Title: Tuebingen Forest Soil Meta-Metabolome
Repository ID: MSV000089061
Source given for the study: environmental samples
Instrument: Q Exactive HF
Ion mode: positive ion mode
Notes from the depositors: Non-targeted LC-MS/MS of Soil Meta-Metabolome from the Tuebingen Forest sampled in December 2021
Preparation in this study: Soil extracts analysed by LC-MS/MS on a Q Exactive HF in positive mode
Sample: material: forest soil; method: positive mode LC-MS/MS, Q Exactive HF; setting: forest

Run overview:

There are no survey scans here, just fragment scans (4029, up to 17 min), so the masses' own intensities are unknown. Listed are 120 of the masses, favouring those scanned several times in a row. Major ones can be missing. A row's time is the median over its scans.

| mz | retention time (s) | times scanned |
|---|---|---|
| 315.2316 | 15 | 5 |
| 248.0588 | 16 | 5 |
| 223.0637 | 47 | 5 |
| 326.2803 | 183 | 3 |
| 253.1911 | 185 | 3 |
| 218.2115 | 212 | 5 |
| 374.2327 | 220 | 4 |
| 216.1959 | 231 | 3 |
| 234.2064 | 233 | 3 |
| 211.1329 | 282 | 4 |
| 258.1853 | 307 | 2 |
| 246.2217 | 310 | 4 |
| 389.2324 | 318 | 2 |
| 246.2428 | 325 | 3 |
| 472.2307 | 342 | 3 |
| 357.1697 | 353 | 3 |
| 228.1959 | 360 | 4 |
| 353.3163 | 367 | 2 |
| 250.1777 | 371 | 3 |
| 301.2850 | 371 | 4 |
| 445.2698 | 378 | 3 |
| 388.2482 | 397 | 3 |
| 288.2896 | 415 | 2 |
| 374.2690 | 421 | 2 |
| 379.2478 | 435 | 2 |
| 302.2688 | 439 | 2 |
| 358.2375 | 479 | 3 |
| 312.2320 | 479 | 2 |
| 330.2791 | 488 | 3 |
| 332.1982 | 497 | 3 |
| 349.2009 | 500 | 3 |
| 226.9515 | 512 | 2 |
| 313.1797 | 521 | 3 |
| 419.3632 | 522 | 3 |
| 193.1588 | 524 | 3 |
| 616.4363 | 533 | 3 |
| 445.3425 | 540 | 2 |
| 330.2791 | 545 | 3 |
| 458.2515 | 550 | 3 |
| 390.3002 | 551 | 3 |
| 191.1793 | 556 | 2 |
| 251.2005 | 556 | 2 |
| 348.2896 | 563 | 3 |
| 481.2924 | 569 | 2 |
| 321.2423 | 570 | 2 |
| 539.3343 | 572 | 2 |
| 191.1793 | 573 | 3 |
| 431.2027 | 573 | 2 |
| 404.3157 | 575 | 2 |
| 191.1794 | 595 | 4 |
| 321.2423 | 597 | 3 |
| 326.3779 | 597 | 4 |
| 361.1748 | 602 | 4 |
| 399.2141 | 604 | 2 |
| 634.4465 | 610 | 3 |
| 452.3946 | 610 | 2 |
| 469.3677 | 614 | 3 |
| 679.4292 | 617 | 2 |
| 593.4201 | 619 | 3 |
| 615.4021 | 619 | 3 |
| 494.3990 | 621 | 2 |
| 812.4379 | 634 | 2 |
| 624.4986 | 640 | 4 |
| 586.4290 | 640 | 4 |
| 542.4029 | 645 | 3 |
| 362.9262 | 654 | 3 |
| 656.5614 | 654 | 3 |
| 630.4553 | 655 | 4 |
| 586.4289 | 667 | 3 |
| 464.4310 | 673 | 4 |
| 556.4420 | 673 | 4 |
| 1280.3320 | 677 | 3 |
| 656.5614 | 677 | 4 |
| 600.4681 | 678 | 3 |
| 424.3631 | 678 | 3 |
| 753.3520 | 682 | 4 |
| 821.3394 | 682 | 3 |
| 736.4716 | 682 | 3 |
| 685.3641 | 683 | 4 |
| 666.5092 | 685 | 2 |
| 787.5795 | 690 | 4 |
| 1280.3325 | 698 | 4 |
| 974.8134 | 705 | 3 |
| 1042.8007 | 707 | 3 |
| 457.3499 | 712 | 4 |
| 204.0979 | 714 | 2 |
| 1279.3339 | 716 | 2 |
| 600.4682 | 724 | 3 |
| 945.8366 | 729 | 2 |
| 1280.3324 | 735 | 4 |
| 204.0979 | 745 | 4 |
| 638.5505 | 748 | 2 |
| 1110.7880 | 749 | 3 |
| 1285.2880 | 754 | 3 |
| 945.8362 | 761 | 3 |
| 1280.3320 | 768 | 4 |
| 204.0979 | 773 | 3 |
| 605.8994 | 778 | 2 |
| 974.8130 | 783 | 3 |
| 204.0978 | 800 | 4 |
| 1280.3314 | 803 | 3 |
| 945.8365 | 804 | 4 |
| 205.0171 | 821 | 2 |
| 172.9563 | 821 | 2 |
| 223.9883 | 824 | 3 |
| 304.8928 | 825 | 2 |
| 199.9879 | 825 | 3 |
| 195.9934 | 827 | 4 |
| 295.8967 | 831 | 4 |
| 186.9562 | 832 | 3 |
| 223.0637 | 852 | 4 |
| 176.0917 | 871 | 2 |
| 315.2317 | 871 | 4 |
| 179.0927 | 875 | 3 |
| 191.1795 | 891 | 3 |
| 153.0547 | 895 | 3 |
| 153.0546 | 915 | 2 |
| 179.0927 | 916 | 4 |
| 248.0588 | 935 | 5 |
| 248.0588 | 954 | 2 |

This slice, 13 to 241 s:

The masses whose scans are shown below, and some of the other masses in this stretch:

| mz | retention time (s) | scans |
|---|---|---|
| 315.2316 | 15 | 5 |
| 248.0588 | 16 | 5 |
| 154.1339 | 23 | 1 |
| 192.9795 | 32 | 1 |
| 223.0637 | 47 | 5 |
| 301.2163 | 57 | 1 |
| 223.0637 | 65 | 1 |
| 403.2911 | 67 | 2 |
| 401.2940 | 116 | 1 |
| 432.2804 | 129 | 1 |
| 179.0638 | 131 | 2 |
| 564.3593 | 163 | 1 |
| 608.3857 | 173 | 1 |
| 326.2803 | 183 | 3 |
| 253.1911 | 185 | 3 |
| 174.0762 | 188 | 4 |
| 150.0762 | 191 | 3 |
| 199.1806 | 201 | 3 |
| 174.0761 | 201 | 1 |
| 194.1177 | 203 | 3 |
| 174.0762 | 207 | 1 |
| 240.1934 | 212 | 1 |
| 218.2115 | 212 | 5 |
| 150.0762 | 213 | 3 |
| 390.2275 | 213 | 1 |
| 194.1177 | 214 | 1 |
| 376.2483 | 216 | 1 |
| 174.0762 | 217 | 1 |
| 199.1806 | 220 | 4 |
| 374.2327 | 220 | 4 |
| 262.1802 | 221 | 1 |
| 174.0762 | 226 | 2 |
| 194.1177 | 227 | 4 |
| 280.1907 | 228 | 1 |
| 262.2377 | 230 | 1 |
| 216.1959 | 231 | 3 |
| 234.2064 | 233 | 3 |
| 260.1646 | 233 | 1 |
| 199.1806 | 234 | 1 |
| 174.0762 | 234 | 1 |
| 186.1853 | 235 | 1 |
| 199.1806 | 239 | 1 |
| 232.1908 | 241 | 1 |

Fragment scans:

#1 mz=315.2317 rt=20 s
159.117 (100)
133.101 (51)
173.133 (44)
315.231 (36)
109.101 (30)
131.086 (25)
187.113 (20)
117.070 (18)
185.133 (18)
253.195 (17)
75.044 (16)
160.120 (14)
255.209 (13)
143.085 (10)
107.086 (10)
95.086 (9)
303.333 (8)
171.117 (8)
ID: [M+H]+ of C21H30O2; a weak lead is Methyl dehydroabietate, COC(=O)C1(C)CCCC2(C)c3ccc(C(C)C)cc3CCC12 or something close to it. (p = 0.51). Likely class: Prenol lipids.
Fragment ions:
m/z 315.231 precursor
m/z 187.113 C13H15O+
m/z 185.133 C14H17+
m/z 173.133 C13H17+
m/z 171.117 C13H15+
m/z 159.117 C12H15+
m/z 143.085 C11H11+
m/z 131.086 C10H11+
m/z 117.070 C9H9+
m/z 109.101 C8H13+
m/z 107.086 C8H11+
m/z 95.086 C7H11+
m/z 75.044 C3H7O2+
Ranked candidates for C21H30O2 [M+H]+:
Methyl dehydroabietate, COC(=O)C1(C)CCCC2(C)c3ccc(C(C)C)cc3CCC12, p=0.27
something else, p=0.73

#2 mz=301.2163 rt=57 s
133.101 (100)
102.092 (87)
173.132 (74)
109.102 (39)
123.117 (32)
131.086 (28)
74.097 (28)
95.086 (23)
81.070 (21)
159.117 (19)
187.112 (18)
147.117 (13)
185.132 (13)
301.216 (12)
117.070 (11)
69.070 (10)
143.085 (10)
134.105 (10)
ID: Composition C20H29O2+; not identified further. (p = 1.00).
Fragment ions:
m/z 301.216 precursor
m/z 187.112 C13H15O+
m/z 185.132 C14H17+
m/z 173.132 C13H17+
m/z 159.117 C12H15+
m/z 147.117 C11H15+
m/z 143.085 C11H11+
m/z 131.086 C10H11+
m/z 123.117 C9H15+
m/z 117.070 C9H9+
m/z 109.102 C8H13+
m/z 95.086 C7H11+
m/z 81.070 C6H9+
m/z 69.070 C5H9+

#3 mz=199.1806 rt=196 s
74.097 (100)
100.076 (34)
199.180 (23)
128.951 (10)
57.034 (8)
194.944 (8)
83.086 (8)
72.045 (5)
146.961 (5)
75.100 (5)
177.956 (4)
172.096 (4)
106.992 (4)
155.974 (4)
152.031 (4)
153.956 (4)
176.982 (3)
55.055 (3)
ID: Likely formula C11H22N2O ([M+H]+, ion C11H23N2O+). (p = 0.97).
Fragment ions:
m/z 199.180 precursor
m/z 100.076 C5H10NO+
m/z 83.086 C6H11+
m/z 74.097 C4H12N+
m/z 72.045 C3H6NO+
m/z 57.034 C3H5O+
Ranked candidates for C11H22N2O [M+H]+:
3-cyclohexyl-1,1-diethylurea, CCN(CC)C(=O)NC1CCCCC1, p=0.45
something else, p=0.55

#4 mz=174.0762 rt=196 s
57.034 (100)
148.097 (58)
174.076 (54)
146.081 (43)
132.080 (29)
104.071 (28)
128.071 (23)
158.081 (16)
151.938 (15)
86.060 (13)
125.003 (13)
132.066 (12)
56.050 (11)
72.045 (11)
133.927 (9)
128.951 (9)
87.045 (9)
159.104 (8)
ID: Composition C7H12NO4+; not identified further. (p = 0.98).
Fragment ions:
m/z 174.076 precursor
m/z 146.081 C6H12NO3+
m/z 132.066 C5H10NO3+
m/z 128.071 C6H10NO2+
m/z 104.071 C4H10NO2+
m/z 87.045 C4H7O2+
m/z 86.060 C4H8NO+
m/z 72.045 C3H6NO+
m/z 57.034 C3H5O+
m/z 56.050 C3H6N+

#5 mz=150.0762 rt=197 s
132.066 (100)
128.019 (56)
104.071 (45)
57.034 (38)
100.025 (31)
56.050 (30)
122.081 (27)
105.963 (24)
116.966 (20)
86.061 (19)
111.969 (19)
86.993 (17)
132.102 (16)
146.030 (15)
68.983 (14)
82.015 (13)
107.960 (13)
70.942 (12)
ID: Likely formula C5H11NO4 ([M+H]+, ion C5H12NO4+). (p = 0.94).
Fragment ions:
m/z 132.066 C5H10NO3+
m/z 122.081 C4H12NO3+
m/z 104.071 C4H10NO2+
m/z 86.061 C4H8NO+
m/z 57.034 C3H5O+
m/z 56.050 C3H6N+

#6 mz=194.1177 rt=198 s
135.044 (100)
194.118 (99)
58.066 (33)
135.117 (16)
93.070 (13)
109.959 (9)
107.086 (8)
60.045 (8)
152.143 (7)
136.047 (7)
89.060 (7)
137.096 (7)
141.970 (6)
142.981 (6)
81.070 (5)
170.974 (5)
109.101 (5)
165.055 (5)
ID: Composition C11H16NO2+; not identified further. (p = 1.00).
Fragment ions:
m/z 194.118 precursor
m/z 137.096 C9H13O+
m/z 135.117 C10H15+
m/z 135.044 C8H7O2+
m/z 109.101 C8H13+
m/z 107.086 C8H11+
m/z 93.070 C7H9+
m/z 81.070 C6H9+
m/z 60.045 C2H6NO+
m/z 58.066 C3H8N+

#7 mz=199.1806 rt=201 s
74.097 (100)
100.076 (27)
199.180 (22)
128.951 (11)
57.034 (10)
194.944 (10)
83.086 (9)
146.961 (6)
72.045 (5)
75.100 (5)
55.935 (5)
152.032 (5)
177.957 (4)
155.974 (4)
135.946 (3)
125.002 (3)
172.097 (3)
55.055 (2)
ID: Likely formula C11H22N2O ([M+H]+, ion C11H23N2O+). (p = 0.97). Likely class: Organic carbonic acids and derivatives.
Fragment ions:
m/z 199.180 precursor
m/z 100.076 C5H10NO+
m/z 83.086 C6H11+
m/z 74.097 C4H12N+
m/z 72.045 C3H6NO+
m/z 57.034 C3H5O+
Ranked candidates for C11H22N2O [M+H]+:
3-cyclohexyl-1,1-diethylurea, CCN(CC)C(=O)NC1CCCCC1, p=0.45
something else, p=0.55

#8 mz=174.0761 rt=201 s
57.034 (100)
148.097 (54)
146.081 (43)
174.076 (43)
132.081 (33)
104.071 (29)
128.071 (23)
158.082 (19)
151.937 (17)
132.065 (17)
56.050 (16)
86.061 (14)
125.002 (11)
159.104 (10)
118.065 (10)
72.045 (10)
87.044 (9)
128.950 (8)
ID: Composition C7H12NO4+; not identified further. (p = 0.98).
Fragment ions:
m/z 174.076 precursor
m/z 146.081 C6H12NO3+
m/z 132.065 C5H10NO3+
m/z 128.071 C6H10NO2+
m/z 104.071 C4H10NO2+
m/z 87.044 C4H7O2+
m/z 86.061 C4H8NO+
m/z 72.045 C3H6NO+
m/z 57.034 C3H5O+
m/z 56.050 C3H6N+

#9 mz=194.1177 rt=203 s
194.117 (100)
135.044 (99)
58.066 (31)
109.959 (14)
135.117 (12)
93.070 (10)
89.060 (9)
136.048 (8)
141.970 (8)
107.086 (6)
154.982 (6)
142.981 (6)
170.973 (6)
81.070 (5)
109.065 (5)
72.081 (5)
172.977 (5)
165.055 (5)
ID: Composition C11H16NO2+; not identified further. (p = 1.00).
Fragment ions:
m/z 194.117 precursor
m/z 135.117 C10H15+
m/z 135.044 C8H7O2+
m/z 109.065 C7H9O+
m/z 107.086 C8H11+
m/z 93.070 C7H9+
m/z 81.070 C6H9+
m/z 72.081 C4H10N+
m/z 58.066 C3H8N+

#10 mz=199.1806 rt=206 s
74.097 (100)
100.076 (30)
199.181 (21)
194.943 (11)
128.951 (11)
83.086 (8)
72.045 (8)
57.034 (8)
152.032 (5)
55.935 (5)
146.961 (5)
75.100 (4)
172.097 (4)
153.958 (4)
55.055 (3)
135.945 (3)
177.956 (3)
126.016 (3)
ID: Likely formula C11H22N2O ([M+H]+, ion C11H23N2O+). (p = 0.96). Likely class: Organic carbonic acids and derivatives.
Fragment ions:
m/z 199.181 precursor
m/z 100.076 C5H10NO+
m/z 83.086 C6H11+
m/z 74.097 C4H12N+
m/z 72.045 C3H6NO+
m/z 57.034 C3H5O+
Ranked candidates for C11H22N2O [M+H]+:
3-cyclohexyl-1,1-diethylurea, CCN(CC)C(=O)NC1CCCCC1, p=0.45
something else, p=0.55

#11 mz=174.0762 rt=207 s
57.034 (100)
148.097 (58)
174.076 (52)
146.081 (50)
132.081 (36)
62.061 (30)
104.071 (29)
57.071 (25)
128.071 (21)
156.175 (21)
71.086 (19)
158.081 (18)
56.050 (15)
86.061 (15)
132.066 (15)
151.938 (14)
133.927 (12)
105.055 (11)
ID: Composition C7H12NO4+; not identified further. (p = 0.98).
Fragment ions:
m/z 174.076 precursor
m/z 146.081 C6H12NO3+
m/z 132.066 C5H10NO3+
m/z 128.071 C6H10NO2+
m/z 105.055 C4H9O3+
m/z 104.071 C4H10NO2+
m/z 86.061 C4H8NO+
m/z 71.086 C5H11+
m/z 62.061 C2H8NO+
m/z 57.071 C4H9+
m/z 57.034 C3H5O+
m/z 56.050 C3H6N+

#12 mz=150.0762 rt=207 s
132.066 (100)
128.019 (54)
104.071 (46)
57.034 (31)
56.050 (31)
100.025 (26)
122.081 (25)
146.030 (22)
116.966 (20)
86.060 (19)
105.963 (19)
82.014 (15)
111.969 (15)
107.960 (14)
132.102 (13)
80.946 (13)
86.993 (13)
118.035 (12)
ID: Likely formula C5H11NO4 ([M+H]+, ion C5H12NO4+). (p = 0.94).
Fragment ions:
m/z 132.066 C5H10NO3+
m/z 122.081 C4H12NO3+
m/z 104.071 C4H10NO2+
m/z 86.060 C4H8NO+
m/z 57.034 C3H5O+
m/z 56.050 C3H6N+

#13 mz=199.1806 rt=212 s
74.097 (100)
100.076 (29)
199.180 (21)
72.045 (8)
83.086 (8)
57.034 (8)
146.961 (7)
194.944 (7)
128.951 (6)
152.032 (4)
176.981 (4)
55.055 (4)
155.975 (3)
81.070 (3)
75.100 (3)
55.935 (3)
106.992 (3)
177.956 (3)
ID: Likely formula C11H22N2O ([M+H]+, ion C11H23N2O+). (p = 0.96).
Fragment ions:
m/z 199.180 precursor
m/z 100.076 C5H10NO+
m/z 83.086 C6H11+
m/z 74.097 C4H12N+
m/z 72.045 C3H6NO+
m/z 57.034 C3H5O+
Ranked candidates for C11H22N2O [M+H]+:
3-cyclohexyl-1,1-diethylurea, CCN(CC)C(=O)NC1CCCCC1, p=0.45
something else, p=0.55

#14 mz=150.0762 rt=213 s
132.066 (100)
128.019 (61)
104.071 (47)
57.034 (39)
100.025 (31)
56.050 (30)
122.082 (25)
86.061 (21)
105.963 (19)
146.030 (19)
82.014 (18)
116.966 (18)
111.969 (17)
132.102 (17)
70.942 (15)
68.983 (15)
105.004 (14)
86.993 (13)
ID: Likely formula C5H11NO4 ([M+H]+, ion C5H12NO4+). (p = 0.94).
Fragment ions:
m/z 132.066 C5H10NO3+
m/z 122.082 C4H12NO3+
m/z 104.071 C4H10NO2+
m/z 86.061 C4H8NO+
m/z 57.034 C3H5O+
m/z 56.050 C3H6N+

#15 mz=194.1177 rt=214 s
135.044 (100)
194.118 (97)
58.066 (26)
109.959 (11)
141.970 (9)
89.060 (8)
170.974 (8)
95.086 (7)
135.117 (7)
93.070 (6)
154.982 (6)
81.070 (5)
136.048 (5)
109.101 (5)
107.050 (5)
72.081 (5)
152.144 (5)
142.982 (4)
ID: Composition C11H16NO2+; not identified further. (p = 0.96).
Fragment ions:
m/z 194.118 precursor
m/z 135.117 C10H15+
m/z 135.044 C8H7O2+
m/z 109.101 C8H13+
m/z 107.050 C7H7O+
m/z 95.086 C7H11+
m/z 93.070 C7H9+
m/z 81.070 C6H9+
m/z 72.081 C4H10N+
m/z 58.066 C3H8N+

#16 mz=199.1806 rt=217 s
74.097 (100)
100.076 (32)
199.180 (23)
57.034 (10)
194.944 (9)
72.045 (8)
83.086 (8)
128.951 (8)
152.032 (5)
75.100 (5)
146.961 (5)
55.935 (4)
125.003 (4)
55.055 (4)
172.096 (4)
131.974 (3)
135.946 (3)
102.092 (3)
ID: Likely formula C11H22N2O ([M+H]+, ion C11H23N2O+). (p = 0.97). Likely class: Organic carbonic acids and derivatives.
Fragment ions:
m/z 199.180 precursor
m/z 100.076 C5H10NO+
m/z 83.086 C6H11+
m/z 74.097 C4H12N+
m/z 72.045 C3H6NO+
m/z 57.034 C3H5O+
Ranked candidates for C11H22N2O [M+H]+:
3-cyclohexyl-1,1-diethylurea, CCN(CC)C(=O)NC1CCCCC1, p=0.45
something else, p=0.55

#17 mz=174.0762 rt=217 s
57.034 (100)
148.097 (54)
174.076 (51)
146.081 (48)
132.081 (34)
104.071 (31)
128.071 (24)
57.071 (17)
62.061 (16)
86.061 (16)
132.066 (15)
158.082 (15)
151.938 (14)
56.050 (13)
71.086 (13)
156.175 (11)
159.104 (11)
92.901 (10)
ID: Composition C7H12NO4+; not identified further. (p = 0.98).
Fragment ions:
m/z 174.076 precursor
m/z 146.081 C6H12NO3+
m/z 132.066 C5H10NO3+
m/z 128.071 C6H10NO2+
m/z 104.071 C4H10NO2+
m/z 86.061 C4H8NO+
m/z 71.086 C5H11+
m/z 62.061 C2H8NO+
m/z 57.071 C4H9+
m/z 57.034 C3H5O+
m/z 56.050 C3H6N+

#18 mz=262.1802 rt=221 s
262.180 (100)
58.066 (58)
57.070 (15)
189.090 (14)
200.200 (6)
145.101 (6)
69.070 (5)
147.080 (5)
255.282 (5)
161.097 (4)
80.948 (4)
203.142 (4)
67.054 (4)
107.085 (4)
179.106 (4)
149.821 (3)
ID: Composition C16H24NO2+; not identified further. (p = 1.00).
Fragment ions:
m/z 262.180 precursor
m/z 161.097 C11H13O+
m/z 147.080 C10H11O+
m/z 145.101 C11H13+
m/z 69.070 C5H9+
m/z 67.054 C5H7+
m/z 58.066 C3H8N+
m/z 57.070 C4H9+

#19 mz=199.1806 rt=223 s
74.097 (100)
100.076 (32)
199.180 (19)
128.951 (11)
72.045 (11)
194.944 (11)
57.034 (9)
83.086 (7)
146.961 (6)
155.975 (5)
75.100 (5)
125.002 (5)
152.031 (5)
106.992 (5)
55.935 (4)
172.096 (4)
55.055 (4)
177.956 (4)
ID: Likely formula C11H22N2O ([M+H]+, ion C11H23N2O+). (p = 0.98).
Fragment ions:
m/z 199.180 precursor
m/z 100.076 C5H10NO+
m/z 83.086 C6H11+
m/z 74.097 C4H12N+
m/z 72.045 C3H6NO+
m/z 57.034 C3H5O+
Ranked candidates for C11H22N2O [M+H]+:
3-cyclohexyl-1,1-diethylurea, CCN(CC)C(=O)NC1CCCCC1, p=0.45
something else, p=0.55

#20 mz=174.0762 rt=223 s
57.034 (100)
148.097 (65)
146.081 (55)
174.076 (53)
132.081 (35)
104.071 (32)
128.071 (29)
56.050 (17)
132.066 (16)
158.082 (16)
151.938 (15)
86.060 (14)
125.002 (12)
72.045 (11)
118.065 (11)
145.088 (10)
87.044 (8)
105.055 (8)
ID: Composition C7H12NO4+; not identified further. (p = 0.98).
Fragment ions:
m/z 174.076 precursor
m/z 146.081 C6H12NO3+
m/z 132.066 C5H10NO3+
m/z 128.071 C6H10NO2+
m/z 105.055 C4H9O3+
m/z 104.071 C4H10NO2+
m/z 87.044 C4H7O2+
m/z 86.060 C4H8NO+
m/z 72.045 C3H6NO+
m/z 57.034 C3H5O+
m/z 56.050 C3H6N+

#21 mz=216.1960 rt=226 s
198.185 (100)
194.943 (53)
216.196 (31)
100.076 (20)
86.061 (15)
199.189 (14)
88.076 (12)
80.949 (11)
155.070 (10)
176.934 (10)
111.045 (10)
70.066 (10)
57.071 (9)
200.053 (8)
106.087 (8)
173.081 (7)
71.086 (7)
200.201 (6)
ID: Composition C12H26NO2+; not identified further. (p = 0.93).
Fragment ions:
m/z 216.196 precursor
m/z 198.185 C12H24NO+
m/z 71.086 C5H11+
m/z 57.071 C4H9+

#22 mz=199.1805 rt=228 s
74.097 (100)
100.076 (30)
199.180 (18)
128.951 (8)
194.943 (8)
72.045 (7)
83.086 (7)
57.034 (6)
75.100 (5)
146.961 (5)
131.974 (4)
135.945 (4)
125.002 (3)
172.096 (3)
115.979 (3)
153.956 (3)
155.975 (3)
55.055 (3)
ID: Likely formula C11H22N2O ([M+H]+, ion C11H23N2O+). (p = 0.97). Likely class: Organic carbonic acids and derivatives.
Fragment ions:
m/z 199.180 precursor
m/z 100.076 C5H10NO+
m/z 83.086 C6H11+
m/z 74.097 C4H12N+
m/z 72.045 C3H6NO+
m/z 57.034 C3H5O+
Ranked candidates for C11H22N2O [M+H]+:
3-cyclohexyl-1,1-diethylurea, CCN(CC)C(=O)NC1CCCCC1, p=0.45
something else, p=0.55

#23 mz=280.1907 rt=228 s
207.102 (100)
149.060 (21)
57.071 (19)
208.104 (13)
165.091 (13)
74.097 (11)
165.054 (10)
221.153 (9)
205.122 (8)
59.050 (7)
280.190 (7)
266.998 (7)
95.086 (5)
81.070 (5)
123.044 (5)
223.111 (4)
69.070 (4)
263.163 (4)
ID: Composition C16H26NO3+; not identified further. (p = 1.00).
Fragment ions:
m/z 280.190 precursor
m/z 207.102 C12H15O3+
m/z 165.091 C10H13O2+
m/z 165.054 C9H9O3+
m/z 149.060 C9H9O2+
m/z 123.044 C7H7O2+
m/z 95.086 C7H11+
m/z 81.070 C6H9+
m/z 69.070 C5H9+
m/z 59.050 C3H7O+
m/z 57.071 C4H9+

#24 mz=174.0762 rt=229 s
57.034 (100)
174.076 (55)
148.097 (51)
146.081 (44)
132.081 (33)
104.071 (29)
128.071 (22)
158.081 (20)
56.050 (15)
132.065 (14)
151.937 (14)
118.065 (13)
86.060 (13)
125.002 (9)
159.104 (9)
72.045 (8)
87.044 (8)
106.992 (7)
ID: Composition C7H12NO4+; not identified further. (p = 0.98).
Fragment ions:
m/z 174.076 precursor
m/z 146.081 C6H12NO3+
m/z 132.065 C5H10NO3+
m/z 128.071 C6H10NO2+
m/z 104.071 C4H10NO2+
m/z 87.044 C4H7O2+
m/z 86.060 C4H8NO+
m/z 72.045 C3H6NO+
m/z 57.034 C3H5O+
m/z 56.050 C3H6N+

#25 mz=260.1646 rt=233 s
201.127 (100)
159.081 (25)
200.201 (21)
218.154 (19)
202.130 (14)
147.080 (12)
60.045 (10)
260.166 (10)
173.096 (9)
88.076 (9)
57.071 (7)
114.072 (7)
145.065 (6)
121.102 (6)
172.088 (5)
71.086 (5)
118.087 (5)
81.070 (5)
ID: Likely formula C16H21NO2 ([M+H]+, ion C16H22NO2+). (p = 0.95).
Fragment ions:
m/z 260.166 precursor
m/z 218.154 C14H20NO+
m/z 201.127 C14H17O+
m/z 173.096 C12H13O+
m/z 159.081 C11H11O+
m/z 147.080 C10H11O+
m/z 145.065 C10H9O+
m/z 118.087 C5H12NO2+
m/z 88.076 C4H10NO+
m/z 81.070 C6H9+
m/z 71.086 C5H11+
m/z 60.045 C2H6NO+
m/z 57.071 C4H9+
Ranked candidates for C16H21NO2 [M+H]+:
CC(=O)NCCC1c2c(ccc3c2CCO3)CC1C, p=0.09
CC(=O)NCCCC1CCc2ccc3c(c21)CCO3 (in silico), p=0.05
COc1ccc2c(c1)C1CCC(NC(C)=O)C(C2)C1, p=0.05
something else, p=0.81

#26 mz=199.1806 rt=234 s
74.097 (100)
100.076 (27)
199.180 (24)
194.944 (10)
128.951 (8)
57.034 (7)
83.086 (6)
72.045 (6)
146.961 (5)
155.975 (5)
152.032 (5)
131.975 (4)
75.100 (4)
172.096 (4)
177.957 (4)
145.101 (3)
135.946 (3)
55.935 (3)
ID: Likely formula C11H22N2O ([M+H]+, ion C11H23N2O+). (p = 0.96). Likely class: Organic carbonic acids and derivatives.
Fragment ions:
m/z 199.180 precursor
m/z 100.076 C5H10NO+
m/z 83.086 C6H11+
m/z 74.097 C4H12N+
m/z 72.045 C3H6NO+
m/z 57.034 C3H5O+
Ranked candidates for C11H22N2O [M+H]+:
3-cyclohexyl-1,1-diethylurea, CCN(CC)C(=O)NC1CCCCC1, p=0.45
something else, p=0.55

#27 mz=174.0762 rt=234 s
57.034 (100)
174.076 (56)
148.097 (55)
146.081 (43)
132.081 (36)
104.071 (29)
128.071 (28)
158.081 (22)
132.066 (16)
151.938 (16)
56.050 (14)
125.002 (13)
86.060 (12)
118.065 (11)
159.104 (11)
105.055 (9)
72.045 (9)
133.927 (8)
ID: Composition C7H12NO4+; not identified further. (p = 0.98).
Fragment ions:
m/z 174.076 precursor
m/z 146.081 C6H12NO3+
m/z 132.066 C5H10NO3+
m/z 128.071 C6H10NO2+
m/z 105.055 C4H9O3+
m/z 104.071 C4H10NO2+
m/z 86.060 C4H8NO+
m/z 72.045 C3H6NO+
m/z 57.034 C3H5O+
m/z 56.050 C3H6N+

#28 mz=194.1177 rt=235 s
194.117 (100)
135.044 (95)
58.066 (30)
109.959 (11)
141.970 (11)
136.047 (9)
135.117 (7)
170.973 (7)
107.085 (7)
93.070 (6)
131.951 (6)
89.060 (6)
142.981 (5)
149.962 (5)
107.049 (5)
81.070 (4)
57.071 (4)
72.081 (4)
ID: Composition C11H16NO2+; not identified further. (p = 0.96).
Fragment ions:
m/z 194.117 precursor
m/z 135.117 C10H15+
m/z 135.044 C8H7O2+
m/z 107.085 C8H11+
m/z 107.049 C7H7O+
m/z 93.070 C7H9+
m/z 81.070 C6H9+
m/z 72.081 C4H10N+
m/z 58.066 C3H8N+
m/z 57.071 C4H9+

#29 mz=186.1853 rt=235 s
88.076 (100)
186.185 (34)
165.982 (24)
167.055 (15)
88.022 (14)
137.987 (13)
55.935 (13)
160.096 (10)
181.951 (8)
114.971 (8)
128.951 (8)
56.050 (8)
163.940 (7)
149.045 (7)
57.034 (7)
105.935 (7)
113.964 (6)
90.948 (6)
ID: Tentative composition C11H24NO+. Possibly formed in the source. (p = 0.82).
Fragment ions:
m/z 186.185 precursor
m/z 88.076 C4H10NO+
m/z 57.034 C3H5O+
m/z 56.050 C3H6N+

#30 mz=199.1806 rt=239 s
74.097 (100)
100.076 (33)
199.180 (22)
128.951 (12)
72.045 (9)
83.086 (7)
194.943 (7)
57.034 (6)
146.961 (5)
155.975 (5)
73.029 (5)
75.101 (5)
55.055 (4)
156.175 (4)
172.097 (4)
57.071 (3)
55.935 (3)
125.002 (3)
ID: Likely formula C11H22N2O ([M+H]+, ion C11H23N2O+). (p = 0.97). Likely class: Organic carbonic acids and derivatives.
Fragment ions:
m/z 199.180 precursor
m/z 100.076 C5H10NO+
m/z 83.086 C6H11+
m/z 74.097 C4H12N+
m/z 72.045 C3H6NO+
m/z 57.034 C3H5O+
m/z 55.055 C4H7+
Ranked candidates for C11H22N2O [M+H]+:
3-cyclohexyl-1,1-diethylurea, CCN(CC)C(=O)NC1CCCCC1, p=0.45
something else, p=0.55

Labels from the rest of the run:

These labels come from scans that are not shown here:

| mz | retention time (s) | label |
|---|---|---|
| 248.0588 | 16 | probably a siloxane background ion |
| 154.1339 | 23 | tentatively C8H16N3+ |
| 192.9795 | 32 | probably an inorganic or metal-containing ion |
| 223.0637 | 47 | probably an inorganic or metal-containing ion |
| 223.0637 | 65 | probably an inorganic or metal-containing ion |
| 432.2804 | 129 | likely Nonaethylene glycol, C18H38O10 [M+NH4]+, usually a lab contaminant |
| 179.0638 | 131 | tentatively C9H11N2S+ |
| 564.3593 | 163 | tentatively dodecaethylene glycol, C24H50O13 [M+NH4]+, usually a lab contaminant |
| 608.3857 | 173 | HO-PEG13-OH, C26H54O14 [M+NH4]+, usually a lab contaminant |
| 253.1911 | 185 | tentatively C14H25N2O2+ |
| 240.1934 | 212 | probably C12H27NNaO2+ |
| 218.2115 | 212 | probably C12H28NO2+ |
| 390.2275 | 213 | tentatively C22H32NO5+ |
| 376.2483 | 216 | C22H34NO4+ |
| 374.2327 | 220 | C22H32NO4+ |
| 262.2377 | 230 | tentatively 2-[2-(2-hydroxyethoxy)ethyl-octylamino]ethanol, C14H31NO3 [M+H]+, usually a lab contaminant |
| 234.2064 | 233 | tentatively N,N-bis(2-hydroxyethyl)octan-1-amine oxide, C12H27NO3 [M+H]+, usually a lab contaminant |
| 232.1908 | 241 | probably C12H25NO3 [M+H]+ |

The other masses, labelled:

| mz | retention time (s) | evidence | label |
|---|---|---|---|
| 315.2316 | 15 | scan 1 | tentatively Methyl dehydroabietate or an isomer, C21H30O2 [M+H]+ |
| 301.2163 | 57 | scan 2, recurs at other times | C20H29O2+ (perhaps background, or a peak's tail) |
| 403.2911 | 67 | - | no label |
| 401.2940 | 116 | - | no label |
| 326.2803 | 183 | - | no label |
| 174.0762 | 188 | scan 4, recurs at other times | C7H12NO4+ (perhaps background, or a peak's tail) |
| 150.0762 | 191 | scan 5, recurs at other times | probably C5H11NO4 [M+H]+ (perhaps background, or a peak's tail) |
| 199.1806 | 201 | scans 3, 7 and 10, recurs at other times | probably C11H22N2O [M+H]+ (perhaps background, or a peak's tail) |
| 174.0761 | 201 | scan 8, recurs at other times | C7H12NO4+ (perhaps background, or a peak's tail) |
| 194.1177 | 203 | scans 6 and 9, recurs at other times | C11H16NO2+ (perhaps background, or a peak's tail) |
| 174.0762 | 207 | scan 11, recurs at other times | C7H12NO4+ (perhaps background, or a peak's tail) |
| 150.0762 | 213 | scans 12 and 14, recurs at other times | probably C5H11NO4 [M+H]+ (perhaps background, or a peak's tail) |
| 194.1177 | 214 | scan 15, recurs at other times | C11H16NO2+ (perhaps background, or a peak's tail) |
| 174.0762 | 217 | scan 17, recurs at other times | C7H12NO4+ (perhaps background, or a peak's tail) |
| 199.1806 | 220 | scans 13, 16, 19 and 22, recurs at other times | probably C11H22N2O [M+H]+ (perhaps background, or a peak's tail) |
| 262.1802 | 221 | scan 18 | C16H24NO2+ |
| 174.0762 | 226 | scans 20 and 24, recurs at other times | C7H12NO4+ (perhaps background, or a peak's tail) |
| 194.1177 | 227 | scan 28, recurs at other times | C11H16NO2+ (perhaps background, or a peak's tail) |
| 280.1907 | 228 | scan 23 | C16H26NO3+ |
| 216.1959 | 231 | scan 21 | C12H26NO2+ |
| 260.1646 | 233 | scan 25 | probably C16H21NO2 [M+H]+ |
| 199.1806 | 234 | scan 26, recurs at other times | probably C11H22N2O [M+H]+ (perhaps background, or a peak's tail) |
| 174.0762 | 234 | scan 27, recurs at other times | C7H12NO4+ (perhaps background, or a peak's tail) |
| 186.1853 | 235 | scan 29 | tentatively C11H24NO+ |
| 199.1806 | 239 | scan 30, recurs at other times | probably C11H22N2O [M+H]+ (perhaps background, or a peak's tail) |